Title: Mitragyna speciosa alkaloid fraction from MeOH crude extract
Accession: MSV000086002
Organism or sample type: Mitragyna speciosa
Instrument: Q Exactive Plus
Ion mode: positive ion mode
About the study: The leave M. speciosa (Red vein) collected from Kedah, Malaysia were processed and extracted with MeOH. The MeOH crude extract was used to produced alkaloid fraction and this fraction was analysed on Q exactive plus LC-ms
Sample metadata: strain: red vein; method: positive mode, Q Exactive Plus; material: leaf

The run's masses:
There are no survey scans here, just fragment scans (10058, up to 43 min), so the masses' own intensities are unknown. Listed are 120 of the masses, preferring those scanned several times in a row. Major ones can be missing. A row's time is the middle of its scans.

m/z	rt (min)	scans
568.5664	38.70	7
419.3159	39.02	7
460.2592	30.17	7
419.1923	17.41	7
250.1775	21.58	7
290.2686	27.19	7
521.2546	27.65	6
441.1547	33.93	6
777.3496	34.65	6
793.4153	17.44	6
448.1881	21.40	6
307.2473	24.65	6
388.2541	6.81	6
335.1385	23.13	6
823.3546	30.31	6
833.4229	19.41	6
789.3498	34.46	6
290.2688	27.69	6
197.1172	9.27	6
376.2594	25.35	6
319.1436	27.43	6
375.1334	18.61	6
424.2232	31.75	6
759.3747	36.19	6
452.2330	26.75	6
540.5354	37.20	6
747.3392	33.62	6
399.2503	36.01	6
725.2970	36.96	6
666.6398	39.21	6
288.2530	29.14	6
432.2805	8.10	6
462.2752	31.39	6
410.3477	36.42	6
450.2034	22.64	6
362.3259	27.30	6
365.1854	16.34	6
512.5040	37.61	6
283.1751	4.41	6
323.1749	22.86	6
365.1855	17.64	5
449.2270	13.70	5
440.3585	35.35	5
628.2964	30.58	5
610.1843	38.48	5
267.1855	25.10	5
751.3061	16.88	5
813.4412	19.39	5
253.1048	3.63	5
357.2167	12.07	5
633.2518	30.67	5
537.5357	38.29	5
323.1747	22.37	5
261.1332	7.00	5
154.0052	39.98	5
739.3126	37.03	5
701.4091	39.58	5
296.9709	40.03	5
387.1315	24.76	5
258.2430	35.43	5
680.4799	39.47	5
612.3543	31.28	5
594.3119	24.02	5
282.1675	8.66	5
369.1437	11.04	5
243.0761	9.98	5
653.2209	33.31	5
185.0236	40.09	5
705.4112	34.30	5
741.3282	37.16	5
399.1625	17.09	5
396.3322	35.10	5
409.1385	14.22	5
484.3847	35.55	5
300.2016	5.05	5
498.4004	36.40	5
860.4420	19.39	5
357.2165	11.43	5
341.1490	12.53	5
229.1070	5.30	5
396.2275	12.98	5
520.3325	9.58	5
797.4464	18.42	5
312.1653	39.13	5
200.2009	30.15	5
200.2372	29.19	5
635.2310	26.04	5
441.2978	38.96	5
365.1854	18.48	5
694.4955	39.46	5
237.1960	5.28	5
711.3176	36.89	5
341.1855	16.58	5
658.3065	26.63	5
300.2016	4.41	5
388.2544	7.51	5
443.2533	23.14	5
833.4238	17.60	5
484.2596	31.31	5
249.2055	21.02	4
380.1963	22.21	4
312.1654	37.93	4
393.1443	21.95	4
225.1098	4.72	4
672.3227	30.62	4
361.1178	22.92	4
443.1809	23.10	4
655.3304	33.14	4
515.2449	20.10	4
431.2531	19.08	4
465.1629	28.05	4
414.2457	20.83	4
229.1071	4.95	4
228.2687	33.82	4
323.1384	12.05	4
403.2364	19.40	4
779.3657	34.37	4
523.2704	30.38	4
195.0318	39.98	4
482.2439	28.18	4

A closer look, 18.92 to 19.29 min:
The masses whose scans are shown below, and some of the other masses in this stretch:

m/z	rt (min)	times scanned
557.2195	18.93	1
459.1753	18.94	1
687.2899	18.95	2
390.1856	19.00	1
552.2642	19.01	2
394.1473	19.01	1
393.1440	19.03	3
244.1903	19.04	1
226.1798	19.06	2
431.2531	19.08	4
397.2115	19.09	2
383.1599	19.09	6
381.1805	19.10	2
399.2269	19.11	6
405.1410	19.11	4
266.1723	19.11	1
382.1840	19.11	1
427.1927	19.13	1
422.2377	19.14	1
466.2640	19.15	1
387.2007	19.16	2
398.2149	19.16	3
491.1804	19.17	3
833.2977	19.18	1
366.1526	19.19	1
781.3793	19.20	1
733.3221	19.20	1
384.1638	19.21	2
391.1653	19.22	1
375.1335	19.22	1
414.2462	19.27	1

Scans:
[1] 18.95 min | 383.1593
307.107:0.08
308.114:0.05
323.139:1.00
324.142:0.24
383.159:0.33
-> Ion formula probably C21H23N2O5+. (p = 0.58).
Annotated peaks: 307.107 C18H15N2O3+ (loss of C3H8O2); 323.139 C19H19N2O3+ (loss of C2H4O2); 383.159 precursor

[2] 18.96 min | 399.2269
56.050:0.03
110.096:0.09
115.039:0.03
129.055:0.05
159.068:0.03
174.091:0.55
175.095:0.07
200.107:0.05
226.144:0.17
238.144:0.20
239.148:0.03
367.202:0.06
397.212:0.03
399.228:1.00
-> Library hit: Mitragynine; C23H30N2O4; [M+H]+; CCC1CN2CCc3c([nH]c4cccc(OC)c34)C2CC1C(=COC)C(=O)OC.
Annotated peaks: 110.096 C7H12N+; 129.055 C6H9O3+; 174.091 C11H12NO+; 200.107 C13H14NO+; 226.144 C12H20NO3+; 238.144 C13H20NO3+; 367.202 C22H27N2O3+ (loss of CH4O); 399.228 precursor

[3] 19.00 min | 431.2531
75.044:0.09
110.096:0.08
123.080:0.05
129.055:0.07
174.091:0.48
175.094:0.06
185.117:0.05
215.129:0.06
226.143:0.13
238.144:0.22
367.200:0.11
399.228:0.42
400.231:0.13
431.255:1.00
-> Ion C24H35N2O5+, likely [M+H]+ of C24H34N2O5; structure open. (p = 0.93).
Annotated peaks: 75.044 C3H7O2+; 110.096 C7H12N+; 123.080 C8H11O+; 129.055 C6H9O3+; 174.091 C11H12NO+; 185.117 C10H17O3+; 215.129 C11H19O4+; 226.143 C12H20NO3+; 238.144 C13H20NO3+; 367.200 C22H27N2O3+; 399.228 C23H31N2O4+ (loss of CH4O); 431.255 precursor

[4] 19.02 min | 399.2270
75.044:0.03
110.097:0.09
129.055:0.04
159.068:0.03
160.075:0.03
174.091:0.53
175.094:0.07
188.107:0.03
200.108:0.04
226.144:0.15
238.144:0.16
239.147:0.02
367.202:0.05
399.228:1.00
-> C23H30N2O4, seen as [M+H]+. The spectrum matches Mitragynine, CCC1CN2CCc3c([nH]c4cccc(OC)c34)C2CC1C(=COC)C(=O)OC (MSI level 2).
Annotated peaks: 110.097 C7H12N+; 129.055 C6H9O3+; 160.075 C10H10NO+; 174.091 C11H12NO+; 188.107 C12H14NO+; 200.108 C13H14NO+; 226.144 C12H20NO3+; 238.144 C13H20NO3+; 367.202 C22H27N2O3+ (loss of CH4O); 399.228 precursor

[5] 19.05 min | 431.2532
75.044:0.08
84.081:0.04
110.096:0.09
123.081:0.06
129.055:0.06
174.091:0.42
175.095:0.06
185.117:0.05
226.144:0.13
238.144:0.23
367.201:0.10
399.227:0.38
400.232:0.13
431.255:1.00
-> Ion C24H35N2O5+, likely [M+H]+ of C24H34N2O5; structure open. (p = 0.93).
Annotated peaks: 75.044 C3H7O2+; 84.081 C5H10N+; 110.096 C7H12N+; 123.081 C8H11O+; 129.055 C6H9O3+; 174.091 C11H12NO+; 185.117 C10H17O3+; 226.144 C12H20NO3+; 238.144 C13H20NO3+; 367.201 C22H27N2O3+; 399.227 C23H31N2O4+ (loss of CH4O); 431.255 precursor

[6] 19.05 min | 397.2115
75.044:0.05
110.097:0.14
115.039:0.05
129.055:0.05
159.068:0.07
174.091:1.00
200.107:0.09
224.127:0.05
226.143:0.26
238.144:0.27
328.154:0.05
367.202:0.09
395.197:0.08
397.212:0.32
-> Ion C23H29N2O4+, likely [M+H]+ of C23H28N2O4; structure open. (p = 0.94).
Chance of each structure for C23H28N2O4 [M+H]+: Paynantheine, C=CC1CN2CCc3c([nH]c4cccc(OC)c34)C2CC1C(=COC)C(=O)OC, p=31%; something else, p=69%
Annotated peaks: 75.044 C3H7O2+; 110.097 C7H12N+; 115.039 C5H7O3+; 129.055 C6H9O3+; 174.091 C11H12NO+; 200.107 C13H14NO+; 224.127 C12H18NO3+; 226.143 C12H20NO3+; 238.144 C13H20NO3+; 328.154 C19H22NO4+ (loss of C4H7N); 367.202 C22H27N2O3+ (loss of CH2O); 397.212 precursor

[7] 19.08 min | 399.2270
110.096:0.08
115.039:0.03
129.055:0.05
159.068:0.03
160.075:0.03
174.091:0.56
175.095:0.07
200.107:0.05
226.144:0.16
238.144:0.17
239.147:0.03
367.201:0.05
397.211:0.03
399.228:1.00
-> Putatively Mitragynine (C23H30N2O4, [M+H]+): COC=C(C(=O)OC)C1CC2c3[nH]c4cccc(OC)c4c3CCN2CC1CC. (Alkaloids and derivatives / Corynanthean-type alkaloids).
Annotated peaks: 110.096 C7H12N+; 129.055 C6H9O3+; 160.075 C10H10NO+; 174.091 C11H12NO+; 200.107 C13H14NO+; 226.144 C12H20NO3+; 238.144 C13H20NO3+; 367.201 C22H27N2O3+ (loss of CH4O); 399.228 precursor

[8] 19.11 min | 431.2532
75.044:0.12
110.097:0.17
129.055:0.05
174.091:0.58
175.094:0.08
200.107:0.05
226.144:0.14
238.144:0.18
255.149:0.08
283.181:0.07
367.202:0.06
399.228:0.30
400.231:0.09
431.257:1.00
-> Ion C24H35N2O5+, likely [M+H]+ of C24H34N2O5; structure open. (p = 0.95).
Annotated peaks: 75.044 C3H7O2+; 110.097 C7H12N+; 129.055 C6H9O3+; 174.091 C11H12NO+; 200.107 C13H14NO+; 226.144 C12H20NO3+; 238.144 C13H20NO3+; 255.149 C16H19N2O+; 283.181 C18H23N2O+; 367.202 C22H27N2O3+; 399.228 C23H31N2O4+ (loss of CH4O); 431.257 precursor

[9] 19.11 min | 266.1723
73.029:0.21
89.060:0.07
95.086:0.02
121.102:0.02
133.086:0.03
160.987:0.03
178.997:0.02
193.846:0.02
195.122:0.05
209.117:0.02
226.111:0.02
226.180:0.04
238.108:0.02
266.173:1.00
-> Ion C13H25NNaO3+, likely [M+Na]+ of C13H25NO3; structure open. (p = 0.92). Class: Fatty Acyls. Another ion of the same compound would help confirm this.
Annotated peaks: 73.029 C3H5O2+; 95.086 C7H11+; 121.102 C9H13+; 226.180 C13H24NO2+ (loss of HNaO); 266.173 precursor

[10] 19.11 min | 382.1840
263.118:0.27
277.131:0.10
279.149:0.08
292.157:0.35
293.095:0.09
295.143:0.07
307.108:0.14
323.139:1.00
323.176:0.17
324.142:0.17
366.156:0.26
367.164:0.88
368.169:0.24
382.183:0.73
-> Ion C22H25N2O4+, likely [M+H]+ of C22H24N2O4; structure open. The selected precursor is its M+1 isotope peak. (p = 0.76)

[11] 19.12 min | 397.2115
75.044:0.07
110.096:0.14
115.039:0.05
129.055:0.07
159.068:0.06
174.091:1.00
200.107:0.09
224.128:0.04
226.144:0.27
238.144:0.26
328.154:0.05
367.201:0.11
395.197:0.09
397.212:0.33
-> Ion C23H29N2O4+, likely [M+H]+ of C23H28N2O4; structure open. (p = 0.94).
Chance of each structure for C23H28N2O4 [M+H]+: Paynantheine, C=CC1CN2CCc3c([nH]c4cccc(OC)c34)C2CC1C(=COC)C(=O)OC, p=31%; something else, p=69%
Annotated peaks: 75.044 C3H7O2+; 110.096 C7H12N+; 115.039 C5H7O3+; 129.055 C6H9O3+; 174.091 C11H12NO+; 200.107 C13H14NO+; 224.128 C12H18NO3+; 226.144 C12H20NO3+; 238.144 C13H20NO3+; 328.154 C19H22NO4+ (loss of C4H7N); 367.201 C22H27N2O3+ (loss of CH2O); 397.212 precursor

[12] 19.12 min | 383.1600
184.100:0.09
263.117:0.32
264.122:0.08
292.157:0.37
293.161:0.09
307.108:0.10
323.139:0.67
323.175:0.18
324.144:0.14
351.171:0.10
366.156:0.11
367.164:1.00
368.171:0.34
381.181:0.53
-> Ion formula probably C21H23N2O5+.

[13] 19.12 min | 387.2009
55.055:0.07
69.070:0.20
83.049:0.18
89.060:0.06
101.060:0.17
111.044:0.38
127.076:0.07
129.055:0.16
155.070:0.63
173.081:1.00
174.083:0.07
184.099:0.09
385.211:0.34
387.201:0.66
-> [M+H]+ of C19H30O8; a weak lead is CC1(C)COC(=O)CCCCC(=O)OCCOC(=O)CCCCC(=O)OC1 or something close to it. (p = 0.51). Class: Carboxylic acids and derivatives.
Chance of each structure for C19H30O8 [M+H]+: CC1(C)COC(=O)CCCCC(=O)OCCOC(=O)CCCCC(=O)OC1, p=38%; something else, p=62%
Annotated peaks: 55.055 C4H7+; 69.070 C5H9+; 83.049 C5H7O+; 89.060 C4H9O2+; 101.060 C5H9O2+; 111.044 C6H7O2+; 127.076 C7H11O2+; 129.055 C6H9O3+; 155.070 C8H11O3+; 173.081 C8H13O4+; 387.201 precursor

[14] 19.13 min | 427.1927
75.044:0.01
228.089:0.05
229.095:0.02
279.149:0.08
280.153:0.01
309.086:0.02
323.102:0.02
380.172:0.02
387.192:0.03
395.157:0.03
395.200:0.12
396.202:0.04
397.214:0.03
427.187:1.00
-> By mass alone: 75.044 C3H7O2+. No formula scored well. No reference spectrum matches.

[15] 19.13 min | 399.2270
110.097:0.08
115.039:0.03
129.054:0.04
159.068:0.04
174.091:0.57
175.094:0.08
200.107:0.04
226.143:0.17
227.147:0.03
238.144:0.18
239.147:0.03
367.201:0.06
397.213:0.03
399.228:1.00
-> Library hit: Mitragynine; C23H30N2O4; [M+H]+; CCC1CN2CCc3c([nH]c4cccc(OC)c34)C2CC1C(=COC)C(=O)OC.
Annotated peaks: 110.097 C7H12N+; 129.054 C6H9O3+; 174.091 C11H12NO+; 200.107 C13H14NO+; 226.143 C12H20NO3+; 238.144 C13H20NO3+; 367.201 C22H27N2O3+ (loss of CH4O); 399.228 precursor

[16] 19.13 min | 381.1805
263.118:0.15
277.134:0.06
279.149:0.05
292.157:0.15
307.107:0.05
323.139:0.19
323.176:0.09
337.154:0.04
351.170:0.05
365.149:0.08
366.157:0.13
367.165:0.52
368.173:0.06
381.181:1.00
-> Ion C22H25N2O4+, likely [M+H]+ of C22H24N2O4; structure open. (p = 0.83).
Chance of each structure for C22H24N2O4 [M+H]+: CCC1CN2CCc3c([nH]c4cccc(OC)c34)C2=CC1=C(C=O)C(=O)OC, p=19%; COC(=O)C1=COC(C)C2CN3CC=c4c([nH]c5cc(OC)ccc45)=C3CC12, p=8%; something else, p=73%
Annotated peaks: 263.118 C17H15N2O+; 277.134 C18H17N2O+; 279.149 C18H19N2O+; 292.157 C19H20N2O+•; 307.107 C18H15N2O3+ (loss of C4H10O); 323.139 C19H19N2O3+ (loss of C3H6O); 323.176 C20H23N2O2+ (loss of C2H2O2); 337.154 C20H21N2O3+ (loss of C2H4O); 351.170 C21H23N2O3+ (loss of CH2O); 365.149 C21H21N2O4+ (loss of CH4); 366.157 C21H22N2O4+•; 367.165 C21H23N2O4+ (loss of CH2); 368.173 C21H24N2O4+•; 381.181 precursor

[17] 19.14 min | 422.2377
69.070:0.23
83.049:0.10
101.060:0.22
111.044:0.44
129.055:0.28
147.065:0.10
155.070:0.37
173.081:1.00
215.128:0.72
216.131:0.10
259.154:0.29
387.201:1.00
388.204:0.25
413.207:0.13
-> Ion C19H36NO9+, likely [M+NH4]+ of C19H32O9; structure open. (p = 0.98). Class: Carboxylic acids and derivatives.
Annotated peaks: 69.070 C5H9+; 83.049 C5H7O+; 101.060 C5H9O2+; 111.044 C6H7O2+; 129.055 C6H9O3+; 147.065 C6H11O4+; 155.070 C8H11O3+; 173.081 C8H13O4+; 215.128 C11H19O4+; 259.154 C13H23O5+; 387.201 C19H31O8+ (loss of H2O + NH3)

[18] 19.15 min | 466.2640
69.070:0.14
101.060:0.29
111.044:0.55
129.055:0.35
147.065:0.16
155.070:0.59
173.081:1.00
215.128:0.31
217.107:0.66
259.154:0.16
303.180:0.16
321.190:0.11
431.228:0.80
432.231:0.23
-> Ion C21H40NO10+, likely [M+NH4]+ of C21H36O10; structure open. (p = 0.96). Class: Carboxylic acids and derivatives.
Annotated peaks: 69.070 C5H9+; 101.060 C5H9O2+; 111.044 C6H7O2+; 129.055 C6H9O3+; 147.065 C6H11O4+; 155.070 C8H11O3+; 173.081 C8H13O4+; 215.128 C11H19O4+; 217.107 C10H17O5+; 259.154 C13H23O5+; 303.180 C15H27O6+; 321.190 C15H29O7+; 431.228 C21H35O9+ (loss of H2O + NH3)

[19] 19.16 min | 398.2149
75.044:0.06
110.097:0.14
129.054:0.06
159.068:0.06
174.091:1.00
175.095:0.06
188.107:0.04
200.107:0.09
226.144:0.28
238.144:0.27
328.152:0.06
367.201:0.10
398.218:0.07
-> Ion C23H29N2O4+, likely [M+H]+ of C23H28N2O4; structure open. The selected precursor is its M+1 isotope peak. (p = 0.76)

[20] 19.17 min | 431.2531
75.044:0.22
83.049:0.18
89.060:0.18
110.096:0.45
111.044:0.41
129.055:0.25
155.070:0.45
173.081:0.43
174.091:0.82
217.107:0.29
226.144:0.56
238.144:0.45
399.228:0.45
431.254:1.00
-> Ion formula probably C24H35N2O5+. (p = 0.53).
Annotated peaks: 75.044 C3H7O2+; 83.049 C5H7O+; 110.096 C7H12N+; 111.044 C6H7O2+; 129.055 C6H9O3+; 155.070 C8H11O3+; 173.081 C8H13O4+; 174.091 C11H12NO+; 217.107 C10H17O5+; 226.144 C12H20NO3+; 238.144 C13H20NO3+; 399.228 C23H31N2O4+ (loss of CH4O); 431.254 precursor

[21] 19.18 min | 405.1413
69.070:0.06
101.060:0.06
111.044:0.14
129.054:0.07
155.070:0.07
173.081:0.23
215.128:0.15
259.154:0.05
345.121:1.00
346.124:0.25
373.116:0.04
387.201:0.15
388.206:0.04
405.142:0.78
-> Ion formula probably C21H22N2NaO5+. (p = 0.65).
Annotated peaks: 69.070 C5H9+; 101.060 C5H9O2+; 111.044 C6H7O2+; 129.054 C6H9O3+; 155.070 C8H11O3+; 173.081 C8H13O4+; 345.121 C19H18N2NaO3+ (loss of C2H4O2); 373.116 C20H18N2NaO4+ (loss of CH4O); 405.142 precursor

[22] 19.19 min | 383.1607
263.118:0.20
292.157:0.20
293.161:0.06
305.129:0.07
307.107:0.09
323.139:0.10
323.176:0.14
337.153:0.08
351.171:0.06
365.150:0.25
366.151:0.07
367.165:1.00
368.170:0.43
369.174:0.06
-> Ion formula probably C21H23N2O5+.

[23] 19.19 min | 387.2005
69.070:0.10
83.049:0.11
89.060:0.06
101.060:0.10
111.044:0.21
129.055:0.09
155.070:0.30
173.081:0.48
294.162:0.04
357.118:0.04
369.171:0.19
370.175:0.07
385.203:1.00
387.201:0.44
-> Elutes with scan 17, and the two masses fit one molecule, C19H32O9, as [M+NH4]+ there and [M+H-H2O]+ here. So this ion is probably C19H31O8+.

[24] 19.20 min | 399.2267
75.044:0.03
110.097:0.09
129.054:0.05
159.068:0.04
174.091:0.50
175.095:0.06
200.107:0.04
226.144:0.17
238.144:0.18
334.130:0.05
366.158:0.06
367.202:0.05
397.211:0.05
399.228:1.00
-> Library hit: Mitragynine; C23H30N2O4; [M+H]+; CCC1CN2CCc3c([nH]c4cccc(OC)c34)C2CC1C(=COC)C(=O)OC. (Alkaloids and derivatives / Corynanthean-type alkaloids).
Annotated peaks: 75.044 C3H7O2+; 110.097 C7H12N+; 129.054 C6H9O3+; 174.091 C11H12NO+; 200.107 C13H14NO+; 226.144 C12H20NO3+; 238.144 C13H20NO3+; 367.202 C22H27N2O3+ (loss of CH4O); 399.228 precursor

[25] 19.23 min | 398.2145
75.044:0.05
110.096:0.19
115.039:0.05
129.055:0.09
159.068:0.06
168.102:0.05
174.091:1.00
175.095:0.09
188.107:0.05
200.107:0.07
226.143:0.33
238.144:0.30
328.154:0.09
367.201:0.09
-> Ion C23H29N2O4+, likely [M+H]+ of C23H28N2O4; structure open. The selected precursor is its M+1 isotope peak. (p = 0.81)

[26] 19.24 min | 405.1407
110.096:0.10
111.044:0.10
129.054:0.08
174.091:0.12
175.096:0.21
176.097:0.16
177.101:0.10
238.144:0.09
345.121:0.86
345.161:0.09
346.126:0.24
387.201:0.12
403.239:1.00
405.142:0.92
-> Neutral losses: C2H4O2 to 345.121. By mass alone: 110.096 C7H12N+. No formula scored well. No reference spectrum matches.

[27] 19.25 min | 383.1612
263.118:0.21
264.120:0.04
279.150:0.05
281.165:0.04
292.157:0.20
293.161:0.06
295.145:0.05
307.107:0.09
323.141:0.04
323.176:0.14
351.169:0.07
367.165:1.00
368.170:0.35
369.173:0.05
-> Ion formula probably C21H23N2O5+.

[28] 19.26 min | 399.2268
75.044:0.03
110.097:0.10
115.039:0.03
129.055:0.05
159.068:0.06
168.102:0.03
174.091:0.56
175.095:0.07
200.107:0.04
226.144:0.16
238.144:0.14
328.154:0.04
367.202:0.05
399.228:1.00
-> Mitragynine, C23H30N2O4, [M+H]+, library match (level 2). SMILES C1Cc2c([nH]c3cccc(OC)c23)C2CC(C(=COC)C(=O)OC)C(CC)CN12.
Annotated peaks: 75.044 C3H7O2+; 110.097 C7H12N+; 129.055 C6H9O3+; 159.068 C10H9NO+•; 168.102 C9H14NO2+; 174.091 C11H12NO+; 200.107 C13H14NO+; 226.144 C12H20NO3+; 238.144 C13H20NO3+; 328.154 C19H22NO4+ (loss of C4H9N); 367.202 C22H27N2O3+ (loss of CH4O); 399.228 precursor

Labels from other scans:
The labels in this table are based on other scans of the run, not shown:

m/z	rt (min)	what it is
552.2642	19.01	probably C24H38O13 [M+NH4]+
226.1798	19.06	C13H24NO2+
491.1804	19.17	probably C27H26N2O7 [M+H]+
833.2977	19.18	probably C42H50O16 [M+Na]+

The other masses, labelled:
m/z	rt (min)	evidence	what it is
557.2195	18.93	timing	probably [M+Na]+ of the molecule that gives 552.2642 (C24H38O13)
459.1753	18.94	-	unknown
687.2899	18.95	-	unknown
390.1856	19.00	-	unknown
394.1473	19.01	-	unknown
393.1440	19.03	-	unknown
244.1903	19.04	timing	probably [M+H]+ of the molecule that gives 266.1723 (C13H25NO3)
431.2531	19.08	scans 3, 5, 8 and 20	probably C24H34N2O5 [M+H]+
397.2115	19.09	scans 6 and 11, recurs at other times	probably C23H28N2O4 [M+H]+ (perhaps background, or a peak's tail)
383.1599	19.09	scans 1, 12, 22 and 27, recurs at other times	tentatively C21H23N2O5+ (perhaps background, or a peak's tail)
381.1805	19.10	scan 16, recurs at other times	probably C22H24N2O4 [M+H]+ (perhaps background, or a peak's tail)
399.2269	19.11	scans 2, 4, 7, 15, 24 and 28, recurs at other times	putatively Mitragynine, C23H30N2O4 [M+H]+ (perhaps background, or a peak's tail)
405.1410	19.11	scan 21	tentatively C21H22N2NaO5+
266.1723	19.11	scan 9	probably C13H25NO3 [M+Na]+
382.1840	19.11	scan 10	perhaps an isotope peak of C22H25N2O4+
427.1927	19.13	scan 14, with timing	probably [M+Na]+ of the molecule that gives 422.2377 (C19H32O9)
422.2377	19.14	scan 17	probably C19H32O9 [M+NH4]+
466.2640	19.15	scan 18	probably C21H36O10 [M+NH4]+
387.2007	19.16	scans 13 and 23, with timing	tentatively CC1(C)COC(=O)CCCCC(=O)OCCOC(=O)CCCCC(=O)OC1 or an isomer, C19H30O8 [M+H]+, usually a lab contaminant, though it may just be [M+H-H2O]+ of the molecule that gives 422.2377 (C19H32O9)
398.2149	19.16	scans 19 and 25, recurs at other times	perhaps an isotope peak of C23H29N2O4+ (perhaps background, or a peak's tail)
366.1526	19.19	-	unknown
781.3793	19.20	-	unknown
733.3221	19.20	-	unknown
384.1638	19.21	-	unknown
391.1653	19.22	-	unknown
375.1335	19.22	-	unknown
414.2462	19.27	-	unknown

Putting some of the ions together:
- At 19.01 min, 2 masses probably come from one molecule, C24H38O13: 552.2642 [M+NH4]+ and 557.2195 [M+Na]+.
- At 19.11 min, 2 masses probably come from one molecule, C13H25NO3: 266.1723 [M+Na]+ and 244.1903 [M+H]+.
- At 19.14 min, 2 masses probably come from one molecule, C19H32O9: 422.2377 [M+NH4]+ and 427.1927 [M+Na]+.